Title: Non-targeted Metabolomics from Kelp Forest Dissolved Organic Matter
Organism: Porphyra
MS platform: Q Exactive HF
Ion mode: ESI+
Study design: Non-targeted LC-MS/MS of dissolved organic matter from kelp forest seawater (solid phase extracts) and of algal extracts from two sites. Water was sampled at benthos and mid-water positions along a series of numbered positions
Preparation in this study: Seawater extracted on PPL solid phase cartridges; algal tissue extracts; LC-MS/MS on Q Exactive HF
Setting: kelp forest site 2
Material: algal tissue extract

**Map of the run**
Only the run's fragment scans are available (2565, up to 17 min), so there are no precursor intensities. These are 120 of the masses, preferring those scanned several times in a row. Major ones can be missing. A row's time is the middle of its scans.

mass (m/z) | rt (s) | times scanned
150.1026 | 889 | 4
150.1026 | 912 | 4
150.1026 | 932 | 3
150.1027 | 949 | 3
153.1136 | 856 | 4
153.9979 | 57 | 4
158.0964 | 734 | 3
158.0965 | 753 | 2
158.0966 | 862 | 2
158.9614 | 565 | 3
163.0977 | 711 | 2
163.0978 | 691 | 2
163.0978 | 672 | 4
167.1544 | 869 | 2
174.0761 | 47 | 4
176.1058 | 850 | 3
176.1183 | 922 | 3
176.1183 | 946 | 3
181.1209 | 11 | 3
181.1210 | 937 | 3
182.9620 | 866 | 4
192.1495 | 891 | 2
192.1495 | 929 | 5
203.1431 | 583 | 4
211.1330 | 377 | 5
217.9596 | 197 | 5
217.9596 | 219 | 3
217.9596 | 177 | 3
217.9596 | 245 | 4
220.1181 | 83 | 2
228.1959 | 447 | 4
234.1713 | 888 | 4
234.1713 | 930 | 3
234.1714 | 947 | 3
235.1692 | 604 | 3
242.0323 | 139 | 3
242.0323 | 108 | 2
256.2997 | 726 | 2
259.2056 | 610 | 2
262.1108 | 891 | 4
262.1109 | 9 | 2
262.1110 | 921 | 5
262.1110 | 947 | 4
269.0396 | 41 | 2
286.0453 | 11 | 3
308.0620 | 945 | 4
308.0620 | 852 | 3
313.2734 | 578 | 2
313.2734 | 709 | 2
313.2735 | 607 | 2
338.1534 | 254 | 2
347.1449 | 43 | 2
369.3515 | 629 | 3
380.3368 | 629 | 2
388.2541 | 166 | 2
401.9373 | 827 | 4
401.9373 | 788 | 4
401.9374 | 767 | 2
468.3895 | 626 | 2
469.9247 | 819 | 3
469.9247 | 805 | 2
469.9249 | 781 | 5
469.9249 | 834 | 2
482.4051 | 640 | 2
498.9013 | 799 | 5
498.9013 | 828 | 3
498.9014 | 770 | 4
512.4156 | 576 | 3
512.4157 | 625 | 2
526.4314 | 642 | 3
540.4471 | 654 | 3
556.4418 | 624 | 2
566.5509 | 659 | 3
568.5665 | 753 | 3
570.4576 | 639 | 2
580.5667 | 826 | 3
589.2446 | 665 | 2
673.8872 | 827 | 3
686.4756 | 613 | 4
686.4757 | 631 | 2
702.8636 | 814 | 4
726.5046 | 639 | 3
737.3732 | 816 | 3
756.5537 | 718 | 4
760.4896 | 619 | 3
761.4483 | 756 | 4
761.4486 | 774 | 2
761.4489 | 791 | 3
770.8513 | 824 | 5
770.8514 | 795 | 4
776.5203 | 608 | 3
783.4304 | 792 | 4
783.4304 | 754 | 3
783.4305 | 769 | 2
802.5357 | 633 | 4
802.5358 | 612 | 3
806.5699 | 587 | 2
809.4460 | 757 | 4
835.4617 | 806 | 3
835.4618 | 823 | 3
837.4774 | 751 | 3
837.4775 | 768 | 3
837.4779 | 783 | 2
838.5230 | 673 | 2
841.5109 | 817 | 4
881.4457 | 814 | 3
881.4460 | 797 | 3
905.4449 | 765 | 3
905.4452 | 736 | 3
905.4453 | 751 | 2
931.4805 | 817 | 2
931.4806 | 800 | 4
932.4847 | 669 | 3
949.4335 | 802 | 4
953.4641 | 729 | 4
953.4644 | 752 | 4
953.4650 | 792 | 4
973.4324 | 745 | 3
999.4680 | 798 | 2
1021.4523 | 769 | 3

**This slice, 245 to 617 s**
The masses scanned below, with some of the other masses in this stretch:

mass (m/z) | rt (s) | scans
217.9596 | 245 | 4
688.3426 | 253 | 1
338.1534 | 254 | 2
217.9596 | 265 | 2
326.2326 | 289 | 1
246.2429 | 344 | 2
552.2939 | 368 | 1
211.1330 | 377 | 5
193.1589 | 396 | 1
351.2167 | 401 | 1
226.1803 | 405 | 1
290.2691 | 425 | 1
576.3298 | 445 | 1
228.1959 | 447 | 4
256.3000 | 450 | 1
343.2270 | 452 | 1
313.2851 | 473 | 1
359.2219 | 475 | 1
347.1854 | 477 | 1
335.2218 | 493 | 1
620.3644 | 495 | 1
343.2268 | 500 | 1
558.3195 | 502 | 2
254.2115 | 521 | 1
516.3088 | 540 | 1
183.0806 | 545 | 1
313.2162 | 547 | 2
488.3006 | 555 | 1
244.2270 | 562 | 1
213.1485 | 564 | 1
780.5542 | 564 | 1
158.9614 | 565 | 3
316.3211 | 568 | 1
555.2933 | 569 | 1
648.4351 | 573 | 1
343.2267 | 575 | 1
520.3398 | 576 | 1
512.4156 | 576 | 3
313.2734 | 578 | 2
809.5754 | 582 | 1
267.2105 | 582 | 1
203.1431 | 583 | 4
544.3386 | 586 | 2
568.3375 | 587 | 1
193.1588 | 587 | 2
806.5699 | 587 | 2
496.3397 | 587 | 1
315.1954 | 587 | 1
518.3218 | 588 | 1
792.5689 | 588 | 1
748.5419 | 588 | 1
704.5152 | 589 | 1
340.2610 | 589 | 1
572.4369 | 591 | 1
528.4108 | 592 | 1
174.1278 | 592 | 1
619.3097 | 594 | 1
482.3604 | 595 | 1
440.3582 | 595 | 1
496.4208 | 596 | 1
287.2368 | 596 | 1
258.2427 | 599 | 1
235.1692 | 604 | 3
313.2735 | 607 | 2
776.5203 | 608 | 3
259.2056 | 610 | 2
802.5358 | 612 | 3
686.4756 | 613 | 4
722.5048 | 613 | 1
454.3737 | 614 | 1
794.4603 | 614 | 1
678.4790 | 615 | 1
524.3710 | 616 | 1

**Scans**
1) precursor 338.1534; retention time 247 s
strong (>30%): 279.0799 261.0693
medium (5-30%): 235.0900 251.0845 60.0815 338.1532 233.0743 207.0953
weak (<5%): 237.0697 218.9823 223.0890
Ion formula probably C16H24N3O3S+. Estimated probability 0.64.
Peak formulas, by exact mass: 60.0815 C3H10N+; 207.0953 C11H15N2S+; 233.0743 C12H13N2OS+; 235.0900 C12H15N2OS+; 237.0697 C11H13N2O2S+; 261.0693 C13H13N2O2S+; 279.0799 C13H15N2O3S+; 338.1532 C16H24N3O3S+ (precursor)

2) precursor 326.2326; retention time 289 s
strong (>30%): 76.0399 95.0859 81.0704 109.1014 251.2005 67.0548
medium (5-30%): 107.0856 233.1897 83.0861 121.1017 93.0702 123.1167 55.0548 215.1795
Tentatively the lipid FA 16:2;O amide of glycine (C18H31NO4, [M+H]+). Estimated probability 0.69.
Peak formulas, by exact mass: 55.0548 C4H7+; 67.0548 C5H7+; 76.0399 C2H6NO2+; 81.0704 C6H9+; 83.0861 C6H11+; 93.0702 C7H9+; 95.0859 C7H11+; 107.0856 C8H11+; 109.1014 C8H13+; 121.1017 C9H13+; 123.1167 C9H15+; 215.1795 C16H23+; 251.2005 C16H27O2+

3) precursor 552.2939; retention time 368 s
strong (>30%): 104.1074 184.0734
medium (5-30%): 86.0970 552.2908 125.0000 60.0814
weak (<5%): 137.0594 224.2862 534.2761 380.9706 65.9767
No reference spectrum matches. No formula scored well. Small ions: 104.1074 C5H14NO+, 86.0970 C5H12N+, 60.0814 C3H10N+.

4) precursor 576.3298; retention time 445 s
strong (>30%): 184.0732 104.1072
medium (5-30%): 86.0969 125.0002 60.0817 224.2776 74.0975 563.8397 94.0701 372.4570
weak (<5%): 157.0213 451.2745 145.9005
Ion C28H51NO9P+, likely [M+H]+ of C28H50NO9P; structure open. Estimated probability 0.96.
Peak formulas, by exact mass: 60.0817 C3H10N+; 74.0975 C4H12N+; 86.0969 C5H12N+; 104.1072 C5H14NO+; 125.0002 C2H6O4P+; 184.0732 C5H15NO4P+

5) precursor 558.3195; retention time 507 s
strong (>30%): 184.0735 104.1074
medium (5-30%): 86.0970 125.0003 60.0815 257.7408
Tentatively the lipid LPC 20:5;O (C28H48NO8P, [M+H]+). Estimated probability 0.67.
Peak formulas, by exact mass: 60.0815 C3H10N+; 86.0970 C5H12N+; 104.1074 C5H14NO+; 125.0003 C2H6O4P+; 184.0735 C5H15NO4P+

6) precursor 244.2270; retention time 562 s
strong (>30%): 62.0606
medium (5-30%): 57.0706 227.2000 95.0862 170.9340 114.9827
Level 3: NAE 12:0 | C14H29NO2 | [M+H]+. The spectrum gives chain length, not branching or attachment site.
Peak formulas, by exact mass: 57.0706 C4H9+; 62.0606 C2H8NO+; 95.0862 C7H11+

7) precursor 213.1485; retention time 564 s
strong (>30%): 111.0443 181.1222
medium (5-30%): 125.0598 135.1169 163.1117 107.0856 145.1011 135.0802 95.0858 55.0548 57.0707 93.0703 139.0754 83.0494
Ion C12H21O3+, likely [M+H]+ of C12H20O3; structure open. Estimated probability 0.96.
Peak formulas, by exact mass: 55.0548 C4H7+; 57.0707 C4H9+; 83.0494 C5H7O+; 93.0703 C7H9+; 95.0858 C7H11+; 107.0856 C8H11+; 111.0443 C6H7O2+; 125.0598 C7H9O2+; 135.0802 C9H11O+; 135.1169 C10H15+; 139.0754 C8H11O2+; 145.1011 C11H13+; 163.1117 C11H15O+; 181.1222 C11H17O2+

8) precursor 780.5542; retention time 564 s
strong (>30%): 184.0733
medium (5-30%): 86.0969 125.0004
[M+H]+ of PC 36:5, C44H78NO8P (rule-based lipid annotation).
Peak formulas, by exact mass: 86.0969 C5H12N+; 125.0004 C2H6O4P+; 184.0733 C5H15NO4P+

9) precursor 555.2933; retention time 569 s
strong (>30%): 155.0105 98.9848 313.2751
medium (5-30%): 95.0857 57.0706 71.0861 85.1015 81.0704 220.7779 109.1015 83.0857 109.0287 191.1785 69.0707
Probably LPI 16:0, C25H49O12P, as [M+H-H2O]+. Estimated probability 0.80.
Peak formulas, by exact mass: 57.0706 C4H9+; 69.0707 C5H9+; 71.0861 C5H11+; 81.0704 C6H9+; 83.0857 C6H11+; 85.1015 C6H13+; 95.0857 C7H11+; 98.9848 H4O4P+; 109.0287 C6H5O2+; 109.1015 C8H13+; 155.0105 C3H8O5P+; 313.2751 C19H37O3+

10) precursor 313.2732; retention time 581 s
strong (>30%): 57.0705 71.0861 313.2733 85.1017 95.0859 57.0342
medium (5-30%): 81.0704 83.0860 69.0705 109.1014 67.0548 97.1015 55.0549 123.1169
Ion formula C19H37O3+; adduct and structure open. Estimated probability 1.00. Class: Glycerolipids.
Peak formulas, by exact mass: 55.0549 C4H7+; 57.0342 C3H5O+; 57.0705 C4H9+; 67.0548 C5H7+; 69.0705 C5H9+; 71.0861 C5H11+; 81.0704 C6H9+; 83.0860 C6H11+; 85.1017 C6H13+; 95.0859 C7H11+; 97.1015 C7H13+; 109.1014 C8H13+; 123.1169 C9H15+; 313.2733 C19H37O3+ (precursor)

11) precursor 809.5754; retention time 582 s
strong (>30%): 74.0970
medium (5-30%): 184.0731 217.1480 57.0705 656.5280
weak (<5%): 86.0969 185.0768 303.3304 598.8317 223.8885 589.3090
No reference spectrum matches. No formula scored well. Small ions: 74.0970 C4H12N+, 57.0705 C4H9+.

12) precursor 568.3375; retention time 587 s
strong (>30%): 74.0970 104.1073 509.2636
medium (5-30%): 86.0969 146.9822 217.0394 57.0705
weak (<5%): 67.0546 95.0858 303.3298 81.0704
Ion formula probably C28H52NNaO7P+. Estimated probability 0.54.
Peak formulas, by exact mass: 57.0705 C4H9+; 67.0546 C5H7+; 74.0970 C4H12N+; 86.0969 C5H12N+; 95.0858 C7H11+; 104.1073 C5H14NO+; 146.9822 C2H5NaO4P+

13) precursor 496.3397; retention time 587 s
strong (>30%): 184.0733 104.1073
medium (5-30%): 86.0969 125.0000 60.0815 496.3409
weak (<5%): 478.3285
Fragments are those of a lysophosphatidylcholine. Mass fits LPC 16:0, C24H50NO7P, as [M+H]+.
Peak formulas, by exact mass: 60.0815 C3H10N+; 86.0969 C5H12N+; 104.1073 C5H14NO+; 125.0000 C2H6O4P+; 184.0733 C5H15NO4P+; 496.3409 C24H51NO7P+ (precursor)

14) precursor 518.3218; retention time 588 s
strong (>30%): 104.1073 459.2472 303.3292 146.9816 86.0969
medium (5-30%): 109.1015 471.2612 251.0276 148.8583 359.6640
Appears at about the same time as scan 13, and together they fit one molecule, C24H50NO7P, as [M+H]+ there and [M+Na]+ here. Tentatively the lipid LPC 16:0 (C24H50NO7P, [M+Na]+). Estimated probability 0.70.
Peak formulas, by exact mass: 86.0969 C5H12N+; 104.1073 C5H14NO+; 109.1015 C8H13+; 146.9816 C2H5NaO4P+

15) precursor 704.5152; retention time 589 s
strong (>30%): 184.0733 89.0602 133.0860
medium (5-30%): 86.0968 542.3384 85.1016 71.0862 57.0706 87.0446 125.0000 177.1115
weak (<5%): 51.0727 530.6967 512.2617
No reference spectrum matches. No formula scored well. Small ions: 133.0860 C6H13O3+, 89.0602 C4H9O2+, 87.0446 C4H7O2+, 86.0968 C5H12N+, 85.1016 C6H13+, 71.0862 C5H11+.

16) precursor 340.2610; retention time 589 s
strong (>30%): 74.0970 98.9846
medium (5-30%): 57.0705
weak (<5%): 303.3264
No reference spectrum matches. No formula scored well. Small ions: 74.0970 C4H12N+, 57.0705 C4H9+.

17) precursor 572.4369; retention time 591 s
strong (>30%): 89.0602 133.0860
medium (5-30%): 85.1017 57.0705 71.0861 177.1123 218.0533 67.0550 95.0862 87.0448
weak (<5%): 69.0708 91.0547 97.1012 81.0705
[M+NH4]+ of C28H58O10; a weak lead is CCCCCCCCCCOCCOCCOCCOCCOCCOCCOCCOCCOCCO or something close to it. Estimated probability 0.51. Class: Organooxygen compounds.
Peak formulas, by exact mass: 57.0705 C4H9+; 67.0550 C5H7+; 69.0708 C5H9+; 71.0861 C5H11+; 85.1017 C6H13+; 87.0448 C4H7O2+; 89.0602 C4H9O2+; 91.0547 C7H7+; 95.0862 C7H11+; 97.1012 C7H13+; 133.0860 C6H13O3+; 177.1123 C8H17O4+

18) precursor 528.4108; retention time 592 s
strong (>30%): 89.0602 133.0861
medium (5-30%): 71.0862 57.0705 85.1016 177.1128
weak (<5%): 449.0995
[M+NH4]+ of C26H54O9; a weak lead is CCCCCCCCCCOCCOCCOCCOCCOCCOCCOCCOCCO or something close to it. Estimated probability 0.70.
Peak formulas, by exact mass: 57.0705 C4H9+; 71.0862 C5H11+; 85.1016 C6H13+; 89.0602 C4H9O2+; 133.0861 C6H13O3+; 177.1128 C8H17O4+

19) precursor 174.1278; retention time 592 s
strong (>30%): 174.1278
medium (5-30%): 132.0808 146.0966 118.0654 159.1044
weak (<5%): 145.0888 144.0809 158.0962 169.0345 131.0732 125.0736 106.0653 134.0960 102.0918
[M+H]+ of C12H15N; probably 2,2,4-Trimethyl-1,2-dihydroquinoline, CC1=CC(C)(C)Nc2ccccc21 or a near isomer. Estimated probability 0.72.
Candidates for C12H15N [M+H]+, with the chance of each: 2,2,4-Trimethyl-1,2-dihydroquinoline, CC1=CC(C)(C)Nc2ccccc21: 0.43; none of these: 0.57
Peak formulas, by exact mass: 106.0653 C7H8N+; 118.0654 C8H8N+; 132.0808 C9H10N+; 134.0960 C9H12N+; 144.0809 C10H10N+; 145.0888 C10H11N+•; 146.0966 C10H12N+; 158.0962 C11H12N+; 159.1044 C11H13N+•; 174.1278 C12H16N+ (precursor)

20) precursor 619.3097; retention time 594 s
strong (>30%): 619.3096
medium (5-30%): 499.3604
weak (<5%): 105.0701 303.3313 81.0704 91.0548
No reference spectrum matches. No formula scored well. Small ions: 105.0701 C8H9+, 91.0548 C7H7+, 81.0704 C6H9+.

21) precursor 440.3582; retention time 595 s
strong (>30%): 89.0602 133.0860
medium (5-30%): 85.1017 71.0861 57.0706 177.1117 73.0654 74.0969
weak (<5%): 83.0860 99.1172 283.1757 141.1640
[M+NH4]+ of C22H46O7; a weak lead is CCCCCCCCCCOCCOCCOCCOCCOCCOCCO or something close to it. Estimated probability 0.64. Class: Organooxygen compounds.
Peak formulas, by exact mass: 57.0706 C4H9+; 71.0861 C5H11+; 73.0654 C4H9O+; 85.1017 C6H13+; 89.0602 C4H9O2+; 133.0860 C6H13O3+

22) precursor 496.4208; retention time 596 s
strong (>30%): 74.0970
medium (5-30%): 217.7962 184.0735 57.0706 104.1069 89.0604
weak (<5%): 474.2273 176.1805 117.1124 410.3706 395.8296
Ion formula probably C26H58NO7+. This spectrum alone may not be enough to confirm it. Estimated probability 0.62.
Peak formulas, by exact mass: 57.0706 C4H9+

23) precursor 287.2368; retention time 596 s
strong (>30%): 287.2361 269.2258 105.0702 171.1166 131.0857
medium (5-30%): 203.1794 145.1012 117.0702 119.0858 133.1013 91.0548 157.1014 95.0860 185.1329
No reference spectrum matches. No formula scored well. Small ions: 157.1014 C12H13+, 145.1012 C11H13+, 133.1013 C10H13+, 131.0857 C10H11+, 119.0858 C9H11+, 117.0702 C9H9+, 105.0702 C8H9+, 95.0860 C7H11+, 91.0548 C7H7+.

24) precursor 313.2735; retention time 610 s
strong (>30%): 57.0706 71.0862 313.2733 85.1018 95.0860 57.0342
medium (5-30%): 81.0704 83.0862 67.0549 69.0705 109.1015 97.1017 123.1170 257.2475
Ion formula C19H37O3+; adduct and structure open. Estimated probability 1.00. Class: Glycerolipids.
Peak formulas, by exact mass: 57.0342 C3H5O+; 57.0706 C4H9+; 67.0549 C5H7+; 69.0705 C5H9+; 71.0862 C5H11+; 81.0704 C6H9+; 83.0862 C6H11+; 85.1018 C6H13+; 95.0860 C7H11+; 97.1017 C7H13+; 109.1015 C8H13+; 123.1170 C9H15+; 257.2475 C16H33O2+; 313.2733 C19H37O3+ (precursor)

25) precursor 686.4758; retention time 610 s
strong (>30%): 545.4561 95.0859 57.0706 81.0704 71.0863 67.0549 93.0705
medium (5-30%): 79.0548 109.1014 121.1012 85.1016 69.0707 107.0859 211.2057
Fragments are those of a phosphatidylethanolamine. Mass fits PE 32:3, C37H68NO8P, as [M+H]+.
Peak formulas, by exact mass: 57.0706 C4H9+; 67.0549 C5H7+; 69.0707 C5H9+; 71.0863 C5H11+; 79.0548 C6H7+; 81.0704 C6H9+; 85.1016 C6H13+; 93.0705 C7H9+; 95.0859 C7H11+; 107.0859 C8H11+; 109.1014 C8H13+; 121.1012 C9H13+; 211.2057 C14H27O+

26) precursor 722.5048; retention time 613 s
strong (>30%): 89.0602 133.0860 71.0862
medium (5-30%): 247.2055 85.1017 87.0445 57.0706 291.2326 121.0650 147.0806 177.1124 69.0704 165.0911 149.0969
[M+NH4]+ of C37H68O12; a weak lead is CCCCCCCCCc1ccc(OCCOCCOCCOCCOCCOCCOCCOCCOCCOCCOCCO)cc1 or something close to it. Estimated probability 0.52.
Candidates for C37H68O12 [M+NH4]+, with the chance of each: CCCCCCCCCc1ccc(OCCOCCOCCOCCOCCOCCOCCOCCOCCOCCOCCO)cc1: 0.37; CCCCCCC(C)(C)c1ccc(OCCOCCOCCOCCOCCOCCOCCOCCOCCOCCOCCO)cc1: 0.11; CCC(C)CCC(CC)c1ccc(OCCOCCOCCOCCOCCOCCOCCOCCOCCOCCOCCO)cc1: 0.06; none of these: 0.46
Peak formulas, by exact mass: 57.0706 C4H9+; 69.0704 C5H9+; 71.0862 C5H11+; 85.1017 C6H13+; 87.0445 C4H7O2+; 89.0602 C4H9O2+; 121.0650 C8H9O+; 133.0860 C6H13O3+; 147.0806 C10H11O+; 149.0969 C10H13O+; 165.0911 C10H13O2+; 177.1124 C8H17O4+; 247.2055 C17H27O+; 291.2326 C19H31O2+

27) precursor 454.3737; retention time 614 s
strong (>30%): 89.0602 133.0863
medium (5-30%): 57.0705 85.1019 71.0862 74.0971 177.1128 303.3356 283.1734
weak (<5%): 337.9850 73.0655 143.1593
[M+NH4]+ of C23H48O7; a weak lead is CCCCCCCCCCCOCCOCCOCCOCCOCCOCCO or something close to it. Estimated probability 0.66.
Peak formulas, by exact mass: 57.0705 C4H9+; 71.0862 C5H11+; 73.0655 C4H9O+; 85.1019 C6H13+; 89.0602 C4H9O2+; 133.0863 C6H13O3+; 177.1128 C8H17O4+

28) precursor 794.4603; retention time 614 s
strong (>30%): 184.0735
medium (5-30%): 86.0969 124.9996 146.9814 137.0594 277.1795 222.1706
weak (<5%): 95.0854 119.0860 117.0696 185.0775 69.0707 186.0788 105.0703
Tentatively the lipid PS 36:7;O (C42H68NO11P, [M+H]+). Estimated probability 0.56.
Peak formulas, by exact mass: 86.0969 C5H12N+; 95.0854 C7H11+; 124.9996 C2H6O4P+; 137.0594 C8H9O2+; 184.0735 C5H15NO4P+; 222.1706 C10H24NO4+

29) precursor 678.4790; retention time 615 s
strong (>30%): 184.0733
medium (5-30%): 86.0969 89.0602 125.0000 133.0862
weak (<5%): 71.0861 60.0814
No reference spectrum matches. No formula scored well. Small ions: 133.0862 C6H13O3+, 89.0602 C4H9O2+, 86.0969 C5H12N+.

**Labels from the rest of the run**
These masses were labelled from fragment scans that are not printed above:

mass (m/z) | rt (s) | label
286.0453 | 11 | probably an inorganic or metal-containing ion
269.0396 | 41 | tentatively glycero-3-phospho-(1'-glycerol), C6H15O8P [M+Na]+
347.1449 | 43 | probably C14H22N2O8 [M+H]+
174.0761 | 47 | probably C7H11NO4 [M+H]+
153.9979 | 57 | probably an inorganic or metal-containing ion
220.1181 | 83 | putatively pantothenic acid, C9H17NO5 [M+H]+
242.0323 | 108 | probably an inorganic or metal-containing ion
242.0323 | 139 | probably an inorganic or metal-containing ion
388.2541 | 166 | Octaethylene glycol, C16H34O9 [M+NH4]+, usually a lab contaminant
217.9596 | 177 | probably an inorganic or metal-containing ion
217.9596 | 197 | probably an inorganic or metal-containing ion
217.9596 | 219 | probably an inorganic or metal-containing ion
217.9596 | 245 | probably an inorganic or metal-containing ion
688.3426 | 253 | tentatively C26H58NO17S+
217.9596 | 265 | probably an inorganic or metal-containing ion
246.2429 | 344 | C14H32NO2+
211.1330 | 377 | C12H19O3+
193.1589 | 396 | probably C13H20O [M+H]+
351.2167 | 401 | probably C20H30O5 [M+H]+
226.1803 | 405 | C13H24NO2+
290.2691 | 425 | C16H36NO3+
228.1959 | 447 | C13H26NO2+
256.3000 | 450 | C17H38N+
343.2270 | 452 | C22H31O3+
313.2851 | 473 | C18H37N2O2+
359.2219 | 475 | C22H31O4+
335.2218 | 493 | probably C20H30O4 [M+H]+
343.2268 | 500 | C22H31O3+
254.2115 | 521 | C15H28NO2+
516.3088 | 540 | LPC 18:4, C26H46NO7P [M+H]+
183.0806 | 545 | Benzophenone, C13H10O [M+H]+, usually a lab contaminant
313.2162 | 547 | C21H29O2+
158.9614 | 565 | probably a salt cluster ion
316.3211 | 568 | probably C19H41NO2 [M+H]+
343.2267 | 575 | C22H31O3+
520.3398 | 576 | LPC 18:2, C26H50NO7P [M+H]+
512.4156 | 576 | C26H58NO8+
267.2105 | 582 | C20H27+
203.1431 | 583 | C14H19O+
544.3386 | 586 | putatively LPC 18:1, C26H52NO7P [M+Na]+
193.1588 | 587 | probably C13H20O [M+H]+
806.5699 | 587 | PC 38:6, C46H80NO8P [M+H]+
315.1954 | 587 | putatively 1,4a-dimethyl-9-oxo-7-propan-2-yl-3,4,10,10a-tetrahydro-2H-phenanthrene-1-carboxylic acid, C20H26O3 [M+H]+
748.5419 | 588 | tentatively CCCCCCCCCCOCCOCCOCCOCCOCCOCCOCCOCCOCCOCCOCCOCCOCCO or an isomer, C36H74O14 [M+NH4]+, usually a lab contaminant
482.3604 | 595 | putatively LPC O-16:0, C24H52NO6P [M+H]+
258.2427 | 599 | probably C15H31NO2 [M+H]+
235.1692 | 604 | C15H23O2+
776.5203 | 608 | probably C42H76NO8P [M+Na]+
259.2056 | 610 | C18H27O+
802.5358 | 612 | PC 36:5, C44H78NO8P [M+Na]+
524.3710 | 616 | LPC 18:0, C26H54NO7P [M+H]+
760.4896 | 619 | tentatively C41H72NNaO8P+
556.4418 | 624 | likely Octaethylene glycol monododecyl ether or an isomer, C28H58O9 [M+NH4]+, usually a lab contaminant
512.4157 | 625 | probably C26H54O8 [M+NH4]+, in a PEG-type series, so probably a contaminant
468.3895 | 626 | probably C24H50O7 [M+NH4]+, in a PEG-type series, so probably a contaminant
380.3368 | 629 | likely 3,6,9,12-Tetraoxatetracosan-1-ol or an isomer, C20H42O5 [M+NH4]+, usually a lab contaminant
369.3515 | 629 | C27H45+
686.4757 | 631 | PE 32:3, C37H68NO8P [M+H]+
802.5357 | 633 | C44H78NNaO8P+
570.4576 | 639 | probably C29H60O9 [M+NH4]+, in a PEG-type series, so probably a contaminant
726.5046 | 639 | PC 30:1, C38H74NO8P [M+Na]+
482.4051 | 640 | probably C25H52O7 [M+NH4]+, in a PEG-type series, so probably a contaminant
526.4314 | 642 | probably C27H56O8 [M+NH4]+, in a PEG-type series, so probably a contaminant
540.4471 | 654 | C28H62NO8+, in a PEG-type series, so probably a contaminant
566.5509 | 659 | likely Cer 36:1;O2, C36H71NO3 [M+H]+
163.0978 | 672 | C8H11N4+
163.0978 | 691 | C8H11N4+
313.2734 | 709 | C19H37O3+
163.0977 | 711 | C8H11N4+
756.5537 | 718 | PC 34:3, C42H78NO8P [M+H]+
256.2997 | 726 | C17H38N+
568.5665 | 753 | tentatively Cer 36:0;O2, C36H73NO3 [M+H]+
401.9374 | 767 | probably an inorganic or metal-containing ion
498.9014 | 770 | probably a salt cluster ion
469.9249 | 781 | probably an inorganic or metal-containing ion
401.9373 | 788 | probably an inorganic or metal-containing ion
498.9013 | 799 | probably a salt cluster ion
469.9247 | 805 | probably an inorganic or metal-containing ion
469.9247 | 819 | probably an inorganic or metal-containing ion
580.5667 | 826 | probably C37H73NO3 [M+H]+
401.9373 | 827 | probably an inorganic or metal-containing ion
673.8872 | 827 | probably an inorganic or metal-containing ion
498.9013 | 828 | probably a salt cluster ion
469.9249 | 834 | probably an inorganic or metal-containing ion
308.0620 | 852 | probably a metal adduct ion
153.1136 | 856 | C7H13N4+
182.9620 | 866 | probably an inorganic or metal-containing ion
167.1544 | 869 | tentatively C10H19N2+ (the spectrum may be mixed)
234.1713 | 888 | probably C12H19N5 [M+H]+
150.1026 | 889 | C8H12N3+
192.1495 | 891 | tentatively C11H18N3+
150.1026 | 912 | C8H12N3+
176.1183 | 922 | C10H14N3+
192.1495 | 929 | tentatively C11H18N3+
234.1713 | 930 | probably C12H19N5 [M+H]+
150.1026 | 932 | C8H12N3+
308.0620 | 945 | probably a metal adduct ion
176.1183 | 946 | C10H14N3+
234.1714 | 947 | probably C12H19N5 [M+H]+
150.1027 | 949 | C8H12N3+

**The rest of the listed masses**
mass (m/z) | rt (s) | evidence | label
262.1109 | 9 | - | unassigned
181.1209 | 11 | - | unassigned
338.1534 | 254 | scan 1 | tentatively C16H24N3O3S+
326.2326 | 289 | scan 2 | tentatively FA 16:2;O amide of glycine, C18H31NO4 [M+H]+
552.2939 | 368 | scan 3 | unassigned
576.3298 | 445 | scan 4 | probably C28H50NO9P [M+H]+
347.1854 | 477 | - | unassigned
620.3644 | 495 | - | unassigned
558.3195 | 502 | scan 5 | tentatively LPC 20:5;O, C28H48NO8P [M+H]+
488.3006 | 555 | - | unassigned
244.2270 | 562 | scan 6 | NAE 12:0, C14H29NO2 [M+H]+
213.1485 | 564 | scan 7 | probably C12H20O3 [M+H]+
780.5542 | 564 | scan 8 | PC 36:5, C44H78NO8P [M+H]+
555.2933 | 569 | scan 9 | likely LPI 16:0, C25H49O12P [M+H-H2O]+
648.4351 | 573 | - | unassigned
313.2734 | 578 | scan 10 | C19H37O3+
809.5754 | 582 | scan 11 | unassigned
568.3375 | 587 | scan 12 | tentatively C28H52NNaO7P+
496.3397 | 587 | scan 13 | LPC 16:0, C24H50NO7P [M+H]+
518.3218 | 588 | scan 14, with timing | probably [M+Na]+ of the molecule that gives 496.3397 (LPC 16:0)
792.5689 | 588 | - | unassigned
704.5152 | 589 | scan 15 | unassigned
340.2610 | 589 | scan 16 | unassigned
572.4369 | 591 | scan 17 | tentatively CCCCCCCCCCOCCOCCOCCOCCOCCOCCOCCOCCOCCO or an isomer, C28H58O10 [M+NH4]+, usually a lab contaminant
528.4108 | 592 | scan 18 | tentatively CCCCCCCCCCOCCOCCOCCOCCOCCOCCOCCOCCO or an isomer, C26H54O9 [M+NH4]+, usually a lab contaminant
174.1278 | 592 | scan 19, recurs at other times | likely 2,2,4-Trimethyl-1,2-dihydroquinoline or an isomer, C12H15N [M+H]+, usually a lab contaminant (perhaps background, or a peak's tail)
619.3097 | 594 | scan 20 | unassigned
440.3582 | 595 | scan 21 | tentatively CCCCCCCCCCOCCOCCOCCOCCOCCOCCO or an isomer, C22H46O7 [M+NH4]+, usually a lab contaminant
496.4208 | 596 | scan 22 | tentatively C26H58NO7+
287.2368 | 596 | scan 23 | unassigned
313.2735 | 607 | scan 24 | C19H37O3+
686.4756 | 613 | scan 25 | PE 32:3, C37H68NO8P [M+H]+
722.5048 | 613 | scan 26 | tentatively CCCCCCCCCc1ccc(OCCOCCOCCOCCOCCOCCOCCOCCOCCOCCOCCO)cc1 or an isomer, C37H68O12 [M+NH4]+, usually a lab contaminant
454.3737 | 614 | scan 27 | tentatively CCCCCCCCCCCOCCOCCOCCOCCOCCOCCO or an isomer, C23H48O7 [M+NH4]+, usually a lab contaminant
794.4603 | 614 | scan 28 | tentatively PS 36:7;O, C42H68NO11P [M+H]+
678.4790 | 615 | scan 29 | unassigned
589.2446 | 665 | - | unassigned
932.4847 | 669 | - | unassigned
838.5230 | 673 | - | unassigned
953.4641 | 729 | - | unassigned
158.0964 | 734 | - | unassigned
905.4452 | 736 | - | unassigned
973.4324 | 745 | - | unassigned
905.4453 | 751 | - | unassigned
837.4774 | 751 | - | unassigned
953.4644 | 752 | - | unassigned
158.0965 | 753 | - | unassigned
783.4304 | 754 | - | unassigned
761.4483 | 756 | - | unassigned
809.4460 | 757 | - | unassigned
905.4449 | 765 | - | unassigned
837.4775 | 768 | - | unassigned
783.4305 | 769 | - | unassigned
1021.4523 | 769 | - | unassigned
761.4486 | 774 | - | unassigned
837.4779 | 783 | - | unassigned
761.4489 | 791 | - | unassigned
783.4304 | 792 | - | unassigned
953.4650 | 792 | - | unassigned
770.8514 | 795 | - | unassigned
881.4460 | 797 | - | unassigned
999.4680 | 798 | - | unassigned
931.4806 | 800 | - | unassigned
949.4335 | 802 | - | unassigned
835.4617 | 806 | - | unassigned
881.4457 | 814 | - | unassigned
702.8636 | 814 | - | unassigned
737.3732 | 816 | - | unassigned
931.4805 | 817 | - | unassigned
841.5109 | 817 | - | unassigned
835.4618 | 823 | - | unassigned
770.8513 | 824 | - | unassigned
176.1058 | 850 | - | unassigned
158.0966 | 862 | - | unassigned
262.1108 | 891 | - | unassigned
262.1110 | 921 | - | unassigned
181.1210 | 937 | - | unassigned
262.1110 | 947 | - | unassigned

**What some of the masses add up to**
- At 587 s, 2 masses probably come from one molecule, LPC 16:0 (C24H50NO7P): 496.3397 [M+H]+ and 518.3218 [M+Na]+.